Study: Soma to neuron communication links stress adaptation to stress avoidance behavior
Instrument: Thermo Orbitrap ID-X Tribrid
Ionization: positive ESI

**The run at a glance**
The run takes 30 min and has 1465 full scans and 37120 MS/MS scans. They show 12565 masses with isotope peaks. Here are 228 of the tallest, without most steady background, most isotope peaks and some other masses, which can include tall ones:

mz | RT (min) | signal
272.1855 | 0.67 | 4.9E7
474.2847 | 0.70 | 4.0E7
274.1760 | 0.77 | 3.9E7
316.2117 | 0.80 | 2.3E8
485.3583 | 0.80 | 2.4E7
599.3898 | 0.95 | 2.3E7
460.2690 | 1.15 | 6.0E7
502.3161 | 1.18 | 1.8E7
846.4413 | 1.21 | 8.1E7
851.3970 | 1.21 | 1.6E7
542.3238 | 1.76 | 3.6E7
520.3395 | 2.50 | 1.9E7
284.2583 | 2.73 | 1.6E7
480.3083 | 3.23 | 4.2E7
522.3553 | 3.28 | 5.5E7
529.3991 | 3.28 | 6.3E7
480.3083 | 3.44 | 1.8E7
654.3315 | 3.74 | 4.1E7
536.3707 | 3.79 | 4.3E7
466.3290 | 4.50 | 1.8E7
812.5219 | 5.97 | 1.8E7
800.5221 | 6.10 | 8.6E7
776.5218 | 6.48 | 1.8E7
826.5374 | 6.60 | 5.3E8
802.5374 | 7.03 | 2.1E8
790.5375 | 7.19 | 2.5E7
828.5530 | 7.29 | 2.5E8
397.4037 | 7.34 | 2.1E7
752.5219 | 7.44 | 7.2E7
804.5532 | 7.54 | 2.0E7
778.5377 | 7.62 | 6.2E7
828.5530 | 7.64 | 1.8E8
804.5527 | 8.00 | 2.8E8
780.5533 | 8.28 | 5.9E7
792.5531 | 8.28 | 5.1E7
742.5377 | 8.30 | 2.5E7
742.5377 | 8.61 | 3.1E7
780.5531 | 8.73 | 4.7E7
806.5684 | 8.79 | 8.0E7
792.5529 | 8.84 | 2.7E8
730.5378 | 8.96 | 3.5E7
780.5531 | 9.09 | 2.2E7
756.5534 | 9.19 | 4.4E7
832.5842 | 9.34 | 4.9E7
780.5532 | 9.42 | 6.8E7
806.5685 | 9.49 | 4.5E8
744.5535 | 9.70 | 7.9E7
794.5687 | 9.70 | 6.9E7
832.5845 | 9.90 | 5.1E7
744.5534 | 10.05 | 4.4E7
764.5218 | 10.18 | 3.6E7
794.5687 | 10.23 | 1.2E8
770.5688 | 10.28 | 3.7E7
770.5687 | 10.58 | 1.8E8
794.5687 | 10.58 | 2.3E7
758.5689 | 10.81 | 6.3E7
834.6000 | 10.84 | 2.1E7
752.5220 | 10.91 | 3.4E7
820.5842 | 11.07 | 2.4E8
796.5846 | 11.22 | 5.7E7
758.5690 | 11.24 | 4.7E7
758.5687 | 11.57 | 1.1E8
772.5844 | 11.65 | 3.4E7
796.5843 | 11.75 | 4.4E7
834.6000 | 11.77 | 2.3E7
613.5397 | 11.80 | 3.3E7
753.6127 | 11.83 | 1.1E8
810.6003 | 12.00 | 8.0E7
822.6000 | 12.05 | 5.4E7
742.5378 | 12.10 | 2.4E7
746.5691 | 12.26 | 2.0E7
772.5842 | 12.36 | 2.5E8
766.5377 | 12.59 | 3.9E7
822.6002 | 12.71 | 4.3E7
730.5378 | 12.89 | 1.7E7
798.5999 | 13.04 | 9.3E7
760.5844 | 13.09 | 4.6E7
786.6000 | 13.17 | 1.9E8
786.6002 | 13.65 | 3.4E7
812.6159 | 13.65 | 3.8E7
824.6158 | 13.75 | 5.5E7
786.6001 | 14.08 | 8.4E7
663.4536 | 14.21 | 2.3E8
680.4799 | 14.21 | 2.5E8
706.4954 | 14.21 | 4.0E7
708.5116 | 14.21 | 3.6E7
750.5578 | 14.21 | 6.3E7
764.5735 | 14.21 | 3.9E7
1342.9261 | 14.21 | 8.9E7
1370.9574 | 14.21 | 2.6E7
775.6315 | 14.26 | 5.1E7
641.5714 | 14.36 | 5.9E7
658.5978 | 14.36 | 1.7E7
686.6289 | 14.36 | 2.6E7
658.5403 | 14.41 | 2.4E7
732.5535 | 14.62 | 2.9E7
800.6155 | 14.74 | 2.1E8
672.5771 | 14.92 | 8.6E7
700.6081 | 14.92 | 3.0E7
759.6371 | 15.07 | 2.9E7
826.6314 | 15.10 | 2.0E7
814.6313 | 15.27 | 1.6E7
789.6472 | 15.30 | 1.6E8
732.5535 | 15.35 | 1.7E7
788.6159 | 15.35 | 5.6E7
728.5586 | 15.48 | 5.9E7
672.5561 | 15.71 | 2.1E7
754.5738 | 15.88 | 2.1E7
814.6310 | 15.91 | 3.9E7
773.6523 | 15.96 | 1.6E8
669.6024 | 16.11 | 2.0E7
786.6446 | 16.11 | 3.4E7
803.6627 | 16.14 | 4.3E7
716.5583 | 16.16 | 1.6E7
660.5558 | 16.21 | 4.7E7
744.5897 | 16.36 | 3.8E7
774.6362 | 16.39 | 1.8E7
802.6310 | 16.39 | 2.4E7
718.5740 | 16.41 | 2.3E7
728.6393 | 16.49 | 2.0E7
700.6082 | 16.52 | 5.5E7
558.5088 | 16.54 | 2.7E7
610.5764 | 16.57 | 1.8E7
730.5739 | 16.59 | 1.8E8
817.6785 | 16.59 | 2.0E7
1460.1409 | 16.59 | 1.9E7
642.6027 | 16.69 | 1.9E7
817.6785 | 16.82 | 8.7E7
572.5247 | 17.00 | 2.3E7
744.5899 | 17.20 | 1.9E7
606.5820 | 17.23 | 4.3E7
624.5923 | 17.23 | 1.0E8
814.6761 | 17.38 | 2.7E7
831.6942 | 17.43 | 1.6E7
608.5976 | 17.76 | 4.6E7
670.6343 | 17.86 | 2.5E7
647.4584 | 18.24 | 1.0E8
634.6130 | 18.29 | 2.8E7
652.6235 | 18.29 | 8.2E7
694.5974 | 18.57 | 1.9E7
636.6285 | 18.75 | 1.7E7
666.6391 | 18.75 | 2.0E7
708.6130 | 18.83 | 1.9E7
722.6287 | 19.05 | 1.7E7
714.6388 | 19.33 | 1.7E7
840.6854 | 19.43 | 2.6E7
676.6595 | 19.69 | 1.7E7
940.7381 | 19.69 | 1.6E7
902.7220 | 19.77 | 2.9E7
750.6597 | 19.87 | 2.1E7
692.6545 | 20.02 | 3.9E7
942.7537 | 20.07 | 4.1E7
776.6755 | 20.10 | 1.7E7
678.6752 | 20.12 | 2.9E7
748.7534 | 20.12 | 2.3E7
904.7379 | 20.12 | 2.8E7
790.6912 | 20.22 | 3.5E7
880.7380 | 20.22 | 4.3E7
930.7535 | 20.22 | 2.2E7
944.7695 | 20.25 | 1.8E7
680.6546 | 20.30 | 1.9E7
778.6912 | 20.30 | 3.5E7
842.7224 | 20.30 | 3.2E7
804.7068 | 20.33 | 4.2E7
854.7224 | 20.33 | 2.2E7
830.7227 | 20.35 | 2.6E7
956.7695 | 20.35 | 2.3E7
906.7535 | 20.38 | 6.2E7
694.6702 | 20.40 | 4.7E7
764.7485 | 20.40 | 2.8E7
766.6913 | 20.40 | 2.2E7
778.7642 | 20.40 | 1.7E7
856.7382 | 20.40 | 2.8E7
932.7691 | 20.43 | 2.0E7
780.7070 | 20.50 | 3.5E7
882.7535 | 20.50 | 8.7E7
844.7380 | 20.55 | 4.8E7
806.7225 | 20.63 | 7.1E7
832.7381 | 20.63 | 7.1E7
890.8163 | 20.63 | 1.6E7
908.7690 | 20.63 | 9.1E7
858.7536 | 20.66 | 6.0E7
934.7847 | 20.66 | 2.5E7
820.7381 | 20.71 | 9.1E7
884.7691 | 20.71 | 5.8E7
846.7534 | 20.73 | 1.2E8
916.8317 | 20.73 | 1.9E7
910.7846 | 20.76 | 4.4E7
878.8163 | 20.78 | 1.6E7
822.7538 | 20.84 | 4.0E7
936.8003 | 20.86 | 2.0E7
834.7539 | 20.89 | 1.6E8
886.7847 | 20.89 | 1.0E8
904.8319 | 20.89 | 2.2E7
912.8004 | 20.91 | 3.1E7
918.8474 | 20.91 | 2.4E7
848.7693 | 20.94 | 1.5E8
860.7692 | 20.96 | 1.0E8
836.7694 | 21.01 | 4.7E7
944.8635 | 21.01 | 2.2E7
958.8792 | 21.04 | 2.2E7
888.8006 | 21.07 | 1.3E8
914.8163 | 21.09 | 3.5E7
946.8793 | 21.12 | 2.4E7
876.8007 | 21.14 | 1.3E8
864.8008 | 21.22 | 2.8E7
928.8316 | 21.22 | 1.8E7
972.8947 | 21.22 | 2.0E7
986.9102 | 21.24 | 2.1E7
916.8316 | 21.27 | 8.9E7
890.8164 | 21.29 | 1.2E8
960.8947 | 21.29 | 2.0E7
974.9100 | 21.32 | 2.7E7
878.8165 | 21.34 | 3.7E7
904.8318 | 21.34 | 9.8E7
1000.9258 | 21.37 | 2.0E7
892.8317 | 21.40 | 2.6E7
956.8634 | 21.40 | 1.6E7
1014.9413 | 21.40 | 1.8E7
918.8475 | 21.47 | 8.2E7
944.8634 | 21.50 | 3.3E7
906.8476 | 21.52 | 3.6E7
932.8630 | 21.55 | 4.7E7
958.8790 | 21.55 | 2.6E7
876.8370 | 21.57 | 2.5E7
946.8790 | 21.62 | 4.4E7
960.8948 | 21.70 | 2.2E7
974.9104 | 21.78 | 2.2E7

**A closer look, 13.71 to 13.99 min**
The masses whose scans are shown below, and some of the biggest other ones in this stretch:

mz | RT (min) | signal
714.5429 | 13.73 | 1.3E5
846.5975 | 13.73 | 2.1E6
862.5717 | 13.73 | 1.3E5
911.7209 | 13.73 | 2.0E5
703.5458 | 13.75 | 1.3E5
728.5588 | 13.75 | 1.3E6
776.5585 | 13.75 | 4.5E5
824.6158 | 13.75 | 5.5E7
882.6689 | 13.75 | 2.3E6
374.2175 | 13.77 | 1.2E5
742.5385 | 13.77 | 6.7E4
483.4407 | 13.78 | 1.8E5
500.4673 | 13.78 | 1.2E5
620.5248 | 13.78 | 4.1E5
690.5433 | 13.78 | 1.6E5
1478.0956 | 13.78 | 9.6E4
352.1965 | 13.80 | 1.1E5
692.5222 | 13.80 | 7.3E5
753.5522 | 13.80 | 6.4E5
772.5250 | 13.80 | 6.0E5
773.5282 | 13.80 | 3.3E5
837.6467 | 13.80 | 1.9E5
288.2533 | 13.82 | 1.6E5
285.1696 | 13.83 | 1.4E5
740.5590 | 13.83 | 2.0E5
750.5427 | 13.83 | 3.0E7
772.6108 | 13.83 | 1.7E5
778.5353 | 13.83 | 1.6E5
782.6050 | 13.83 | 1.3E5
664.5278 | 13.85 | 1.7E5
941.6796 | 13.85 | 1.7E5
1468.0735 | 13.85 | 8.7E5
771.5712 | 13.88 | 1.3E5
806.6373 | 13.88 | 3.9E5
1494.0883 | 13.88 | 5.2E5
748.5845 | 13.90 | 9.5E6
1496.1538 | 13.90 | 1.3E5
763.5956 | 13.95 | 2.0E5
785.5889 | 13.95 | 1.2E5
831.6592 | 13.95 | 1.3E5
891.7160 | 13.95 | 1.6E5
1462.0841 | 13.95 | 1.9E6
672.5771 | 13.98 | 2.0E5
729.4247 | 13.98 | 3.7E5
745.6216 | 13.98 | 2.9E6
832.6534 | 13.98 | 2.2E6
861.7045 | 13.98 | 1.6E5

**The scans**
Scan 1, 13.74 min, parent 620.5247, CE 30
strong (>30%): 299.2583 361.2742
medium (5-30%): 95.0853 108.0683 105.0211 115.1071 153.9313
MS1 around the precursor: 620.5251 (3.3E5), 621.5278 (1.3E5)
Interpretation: Best ion formula, uncertain: C38H70NO5+. Class: Glycerolipids.
Peak assignments: 95.0853 C7H11+; 299.2583 C18H35O3+

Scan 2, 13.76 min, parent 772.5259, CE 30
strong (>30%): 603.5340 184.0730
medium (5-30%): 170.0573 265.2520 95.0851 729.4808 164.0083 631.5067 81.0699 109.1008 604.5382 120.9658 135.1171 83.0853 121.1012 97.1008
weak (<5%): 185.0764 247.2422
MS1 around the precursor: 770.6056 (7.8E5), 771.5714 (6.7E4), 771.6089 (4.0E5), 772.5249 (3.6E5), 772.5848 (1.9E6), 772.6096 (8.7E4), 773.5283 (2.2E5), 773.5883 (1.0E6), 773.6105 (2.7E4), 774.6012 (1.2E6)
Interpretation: Best ion formula, uncertain: C43H76NNaO7P+. Class: Glycerophospholipids. This scan alone may not settle the call. The spectrum may be mixed.
Peak assignments: 81.0699 C6H9+; 83.0853 C6H11+; 95.0851 C7H11+; 97.1008 C7H13+; 109.1008 C8H13+; 121.1012 C9H13+; 135.1171 C10H15+; 164.0083 C2H8NNaO4P+; 247.2422 C18H31+; 265.2520 C18H33O+; 603.5340 C39H71O4+; 729.4808 C41H71NaO7P+ (loss of C2H5N)

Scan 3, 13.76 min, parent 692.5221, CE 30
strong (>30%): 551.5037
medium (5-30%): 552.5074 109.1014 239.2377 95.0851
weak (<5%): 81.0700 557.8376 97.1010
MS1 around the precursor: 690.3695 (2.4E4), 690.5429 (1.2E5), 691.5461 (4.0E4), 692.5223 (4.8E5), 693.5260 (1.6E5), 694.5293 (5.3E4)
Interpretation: Fragments are those of a phosphatidylethanolamine. Mass fits PE 32:0, C37H74NO8P, as [M+H]+.
Peak assignments: 81.0700 C6H9+; 95.0851 C7H11+; 97.1010 C7H13+; 109.1014 C8H13+; 551.5037 C35H67O4+

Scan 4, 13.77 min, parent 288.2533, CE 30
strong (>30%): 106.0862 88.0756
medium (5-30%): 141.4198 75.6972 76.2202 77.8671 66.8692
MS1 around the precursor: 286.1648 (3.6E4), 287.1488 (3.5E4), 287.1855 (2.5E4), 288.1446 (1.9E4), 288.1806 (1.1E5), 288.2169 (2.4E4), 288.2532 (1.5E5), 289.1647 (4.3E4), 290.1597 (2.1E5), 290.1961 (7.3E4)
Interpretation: [M+H]+ of C16H33NO3; probably Lauryl diethanolamide, CCCCCCCCCCCC(=O)N(CCO)CCO or a near isomer. The spectrum may be mixed.
Candidates for C16H33NO3 [M+H]+, with the chance of each: Lauryl diethanolamide, CCCCCCCCCCCC(=O)N(CCO)CCO: 0.39; not listed: 0.61
Peak assignments: 88.0756 C4H10NO+; 106.0862 C4H12NO2+

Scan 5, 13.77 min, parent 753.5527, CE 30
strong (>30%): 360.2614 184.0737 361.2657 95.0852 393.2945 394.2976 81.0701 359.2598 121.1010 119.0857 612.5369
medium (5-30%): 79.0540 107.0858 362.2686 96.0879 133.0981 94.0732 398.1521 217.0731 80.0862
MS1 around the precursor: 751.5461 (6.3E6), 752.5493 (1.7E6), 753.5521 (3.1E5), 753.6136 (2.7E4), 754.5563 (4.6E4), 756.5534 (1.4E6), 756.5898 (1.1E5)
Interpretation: By mass alone: 121.1010 C9H13+, 119.0857 C9H11+, 95.0852 C7H11+, 81.0701 C6H9+, 79.0540 C6H7+. No confident formula. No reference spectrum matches.

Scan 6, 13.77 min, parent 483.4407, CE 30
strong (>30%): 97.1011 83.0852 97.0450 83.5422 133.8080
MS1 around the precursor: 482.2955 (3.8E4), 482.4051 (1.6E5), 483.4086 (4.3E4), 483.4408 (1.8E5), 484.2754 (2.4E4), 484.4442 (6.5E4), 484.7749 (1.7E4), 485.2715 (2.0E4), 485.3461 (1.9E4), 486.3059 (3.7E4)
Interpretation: Best ion formula, uncertain: C30H59O4+. This scan alone may not settle the call.
Peak assignments: 83.0852 C6H11+; 97.1011 C7H13+

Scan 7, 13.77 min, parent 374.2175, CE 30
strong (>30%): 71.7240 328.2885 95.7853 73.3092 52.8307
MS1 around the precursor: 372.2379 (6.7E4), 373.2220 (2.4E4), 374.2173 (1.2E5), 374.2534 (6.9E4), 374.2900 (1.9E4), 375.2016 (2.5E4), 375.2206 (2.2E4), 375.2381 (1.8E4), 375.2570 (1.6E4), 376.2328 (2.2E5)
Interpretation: Best ion formula, uncertain: C18H32NO7+. This scan alone may not settle the call. Some main peaks are unassigned, so the spectrum may be mixed.

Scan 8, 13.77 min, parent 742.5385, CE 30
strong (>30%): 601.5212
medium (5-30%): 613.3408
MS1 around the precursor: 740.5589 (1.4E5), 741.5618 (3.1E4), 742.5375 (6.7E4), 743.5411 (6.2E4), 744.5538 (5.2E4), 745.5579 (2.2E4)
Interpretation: Composition C41H77NO8P+; not identified further. This scan alone may not settle the call.

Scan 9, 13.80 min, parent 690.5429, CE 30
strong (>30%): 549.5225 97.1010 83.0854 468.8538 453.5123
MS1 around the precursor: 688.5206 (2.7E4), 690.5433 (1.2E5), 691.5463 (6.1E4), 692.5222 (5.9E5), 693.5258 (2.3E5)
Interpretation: Likely formula C38H73O7P ([M+NH4]+, ion C38H77NO7P+). Class: Glycerophospholipids.
Candidates for C38H76NO7P [M+H]+, with the chance of each: CCCCCCCCCCCCCCCC(=O)CCC(COP(=O)(O)OCCN)OC(=O)CCCCCCCCCCCCCCC: 0.15; not listed: 0.85
Peak assignments: 83.0854 C6H11+; 97.1010 C7H13+; 549.5225 C36H69O3+

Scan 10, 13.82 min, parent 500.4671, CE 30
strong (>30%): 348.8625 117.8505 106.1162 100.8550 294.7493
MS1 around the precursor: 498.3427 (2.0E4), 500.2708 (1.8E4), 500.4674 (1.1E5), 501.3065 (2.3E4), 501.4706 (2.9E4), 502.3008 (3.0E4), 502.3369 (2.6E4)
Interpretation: Best ion formula, uncertain: C30H62NO4+. Another ion of the same compound would help confirm this. Some main peaks are unassigned, so the spectrum may be mixed.

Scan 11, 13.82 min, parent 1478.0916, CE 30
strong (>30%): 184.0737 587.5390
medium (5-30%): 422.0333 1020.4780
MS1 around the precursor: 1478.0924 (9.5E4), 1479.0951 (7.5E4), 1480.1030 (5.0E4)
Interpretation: Likely the lipid PE O-36:3 (C41H78NO7P, [2M+Na]+). Another ion of the same compound would help confirm this.

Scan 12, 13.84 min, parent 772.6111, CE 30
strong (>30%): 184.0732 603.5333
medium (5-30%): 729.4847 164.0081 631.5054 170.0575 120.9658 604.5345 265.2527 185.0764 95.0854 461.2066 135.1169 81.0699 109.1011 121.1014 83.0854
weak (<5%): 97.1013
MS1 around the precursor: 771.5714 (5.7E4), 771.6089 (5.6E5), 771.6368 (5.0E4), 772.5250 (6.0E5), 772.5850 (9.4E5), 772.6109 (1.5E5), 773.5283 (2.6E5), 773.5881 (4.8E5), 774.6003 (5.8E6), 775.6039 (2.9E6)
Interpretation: By mass alone: 135.1169 C10H15+, 121.1014 C9H13+, 109.1011 C8H13+, 95.0854 C7H11+, 83.0854 C6H11+, 81.0699 C6H9+. No confident formula. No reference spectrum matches. The spectrum may be mixed.

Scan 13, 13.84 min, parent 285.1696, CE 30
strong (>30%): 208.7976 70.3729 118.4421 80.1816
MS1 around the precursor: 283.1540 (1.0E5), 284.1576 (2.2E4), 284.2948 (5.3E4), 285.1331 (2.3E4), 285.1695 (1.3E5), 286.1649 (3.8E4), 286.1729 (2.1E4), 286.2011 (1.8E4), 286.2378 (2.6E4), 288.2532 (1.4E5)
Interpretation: Best ion formula, uncertain: C15H25O5+. Another ion of the same compound would help confirm this. Some main peaks are unassigned, so the spectrum may be mixed.

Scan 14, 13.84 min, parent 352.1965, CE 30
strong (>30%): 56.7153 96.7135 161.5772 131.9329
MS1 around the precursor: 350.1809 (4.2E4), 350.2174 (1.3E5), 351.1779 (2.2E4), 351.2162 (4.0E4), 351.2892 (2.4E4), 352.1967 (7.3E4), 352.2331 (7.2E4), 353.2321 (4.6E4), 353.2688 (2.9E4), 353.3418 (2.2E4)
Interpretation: Best ion formula, uncertain: C15H30NO8+. Another ion of the same compound would help confirm this. Some main peaks are unassigned, so the spectrum may be mixed.

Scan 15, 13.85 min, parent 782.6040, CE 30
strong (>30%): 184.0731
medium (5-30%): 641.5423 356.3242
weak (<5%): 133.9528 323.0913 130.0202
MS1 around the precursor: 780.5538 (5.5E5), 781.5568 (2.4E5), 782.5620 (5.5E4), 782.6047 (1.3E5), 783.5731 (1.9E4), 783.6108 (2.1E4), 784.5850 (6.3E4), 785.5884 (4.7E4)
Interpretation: The ion is best explained as C45H85NO7P+.
Peak assignments: 184.0731 C5H15NO4P+

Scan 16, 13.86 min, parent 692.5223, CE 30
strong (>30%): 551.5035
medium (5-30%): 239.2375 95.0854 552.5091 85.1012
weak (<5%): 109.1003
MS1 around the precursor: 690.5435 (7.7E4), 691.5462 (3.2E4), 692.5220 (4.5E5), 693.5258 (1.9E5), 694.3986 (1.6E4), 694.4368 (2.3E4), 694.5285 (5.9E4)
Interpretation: Level 3: PE 32:0 | C37H74NO8P | [M+H]+.
Peak assignments: 85.1012 C6H13+; 95.0854 C7H11+; 109.1003 C8H13+; 551.5035 C35H67O4+

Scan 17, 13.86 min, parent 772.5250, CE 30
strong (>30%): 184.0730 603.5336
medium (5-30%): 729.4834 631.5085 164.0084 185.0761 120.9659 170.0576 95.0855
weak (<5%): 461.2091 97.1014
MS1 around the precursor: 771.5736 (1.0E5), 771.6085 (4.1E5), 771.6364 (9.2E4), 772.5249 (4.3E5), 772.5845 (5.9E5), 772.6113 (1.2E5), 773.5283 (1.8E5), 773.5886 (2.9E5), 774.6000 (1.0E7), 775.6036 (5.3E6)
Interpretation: Elutes with scan 11, and together they fit one molecule, C41H78NO7P, as [2M+Na]+ there and [M+2Na-H]+ here. From this scan alone: Composition C43H76NNaO7P+; not identified further. Class: Glycerophospholipids. Another ion of the same compound would help confirm this.
Peak assignments: 95.0855 C7H11+; 97.1014 C7H13+; 164.0084 C2H8NNaO4P+; 603.5336 C39H71O4+; 631.5085 C39H70NO3P+•; 729.4834 C41H71NaO7P+ (loss of C2H5N)

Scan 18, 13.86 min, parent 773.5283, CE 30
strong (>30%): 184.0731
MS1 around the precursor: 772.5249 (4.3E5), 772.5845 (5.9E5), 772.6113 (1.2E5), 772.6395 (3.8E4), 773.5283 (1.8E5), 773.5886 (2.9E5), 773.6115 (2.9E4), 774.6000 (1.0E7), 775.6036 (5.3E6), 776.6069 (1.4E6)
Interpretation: Best ion formula, uncertain: C43H76NNaO7P+. Class: Glycerophospholipids. The selected precursor is its M+1 isotope peak. The spectrum may be mixed.

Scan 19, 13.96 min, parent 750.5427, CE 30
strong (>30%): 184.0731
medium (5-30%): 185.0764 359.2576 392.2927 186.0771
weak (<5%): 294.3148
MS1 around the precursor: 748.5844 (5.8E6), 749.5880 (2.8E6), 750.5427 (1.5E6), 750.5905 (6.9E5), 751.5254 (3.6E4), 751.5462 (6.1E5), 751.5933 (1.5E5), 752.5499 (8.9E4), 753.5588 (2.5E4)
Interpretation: Best ion formula, uncertain: C43H77NO7P+. Class: Glycerophospholipids.
Peak assignments: 184.0731 C5H15NO4P+; 294.3148 C20H40N+; 359.2576 C23H35O3+; 392.2927 C20H43NO4P+

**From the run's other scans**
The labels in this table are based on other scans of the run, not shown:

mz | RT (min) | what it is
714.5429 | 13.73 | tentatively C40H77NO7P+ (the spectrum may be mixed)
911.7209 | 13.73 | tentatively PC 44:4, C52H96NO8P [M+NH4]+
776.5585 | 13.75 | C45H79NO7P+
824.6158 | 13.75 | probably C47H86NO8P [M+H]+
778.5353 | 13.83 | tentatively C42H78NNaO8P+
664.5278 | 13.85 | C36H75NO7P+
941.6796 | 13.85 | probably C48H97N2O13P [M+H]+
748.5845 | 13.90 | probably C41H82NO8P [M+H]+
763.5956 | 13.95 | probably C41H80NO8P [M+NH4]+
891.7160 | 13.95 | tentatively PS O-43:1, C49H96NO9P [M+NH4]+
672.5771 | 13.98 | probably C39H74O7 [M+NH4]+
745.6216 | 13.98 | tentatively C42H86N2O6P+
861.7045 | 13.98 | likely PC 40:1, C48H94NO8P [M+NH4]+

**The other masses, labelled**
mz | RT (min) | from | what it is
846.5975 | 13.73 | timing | probably [M+Na]+ of the molecule that gives 824.6158 (C47H86NO8P)
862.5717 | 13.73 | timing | probably [M+K]+ of the molecule that gives 824.6158 (C47H86NO8P)
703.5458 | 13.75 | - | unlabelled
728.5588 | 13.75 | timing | probably [M+H]+ of the molecule that gives 1478.0956 (likely PE O-36:3)
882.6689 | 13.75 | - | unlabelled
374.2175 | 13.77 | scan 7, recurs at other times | tentatively C18H32NO7+ (the spectrum may be mixed) (perhaps background, or a peak's tail)
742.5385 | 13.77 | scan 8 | probably C41H77NO8P+
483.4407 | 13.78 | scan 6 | tentatively C30H59O4+
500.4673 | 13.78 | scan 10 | tentatively C30H62NO4+ (the spectrum may be mixed)
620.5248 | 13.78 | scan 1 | tentatively C38H70NO5+
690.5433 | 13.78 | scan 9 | probably C38H73O7P [M+NH4]+
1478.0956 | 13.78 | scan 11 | likely PE O-36:3, C41H78NO7P [2M+Na]+
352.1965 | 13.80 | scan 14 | tentatively C15H30NO8+ (the spectrum may be mixed)
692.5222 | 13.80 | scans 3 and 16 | PE 32:0, C37H74NO8P [M+H]+
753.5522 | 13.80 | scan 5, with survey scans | probably an isotope peak of 750.5427
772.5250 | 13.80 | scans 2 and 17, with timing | tentatively C43H76NNaO7P+ (the spectrum may be mixed), though it may just be [M+2Na-H]+ of the molecule that gives 1478.0956 (likely PE O-36:3)
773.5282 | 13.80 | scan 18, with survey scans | probably an isotope peak of 772.5250
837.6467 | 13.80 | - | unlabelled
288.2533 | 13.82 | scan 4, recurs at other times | likely Lauryl diethanolamide or an isomer, C16H33NO3 [M+H]+ (the spectrum may be mixed), usually a lab contaminant (perhaps background, or a peak's tail)
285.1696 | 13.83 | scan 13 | tentatively C15H25O5+ (the spectrum may be mixed)
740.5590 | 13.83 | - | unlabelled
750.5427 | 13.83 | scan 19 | tentatively C43H77NO7P+
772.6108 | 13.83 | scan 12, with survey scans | probably an isotope peak of 770.6053
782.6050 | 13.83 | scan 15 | C45H85NO7P+
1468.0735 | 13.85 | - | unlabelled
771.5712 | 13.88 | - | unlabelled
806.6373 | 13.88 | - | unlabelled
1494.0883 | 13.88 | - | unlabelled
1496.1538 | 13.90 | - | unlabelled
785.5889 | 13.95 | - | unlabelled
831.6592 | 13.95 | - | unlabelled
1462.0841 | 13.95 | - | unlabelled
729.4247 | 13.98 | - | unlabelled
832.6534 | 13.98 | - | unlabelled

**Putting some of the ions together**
- At 13.75 min, 3 masses probably come from one molecule, C47H86NO8P: 824.6158 [M+H]+, 846.5975 [M+Na]+ and 862.5717 [M+K]+.
- At 13.78 min, 2 masses probably come from one molecule, likely PE O-36:3 (C41H78NO7P): 1478.0956 [2M+Na]+ and 728.5588 [M+H]+.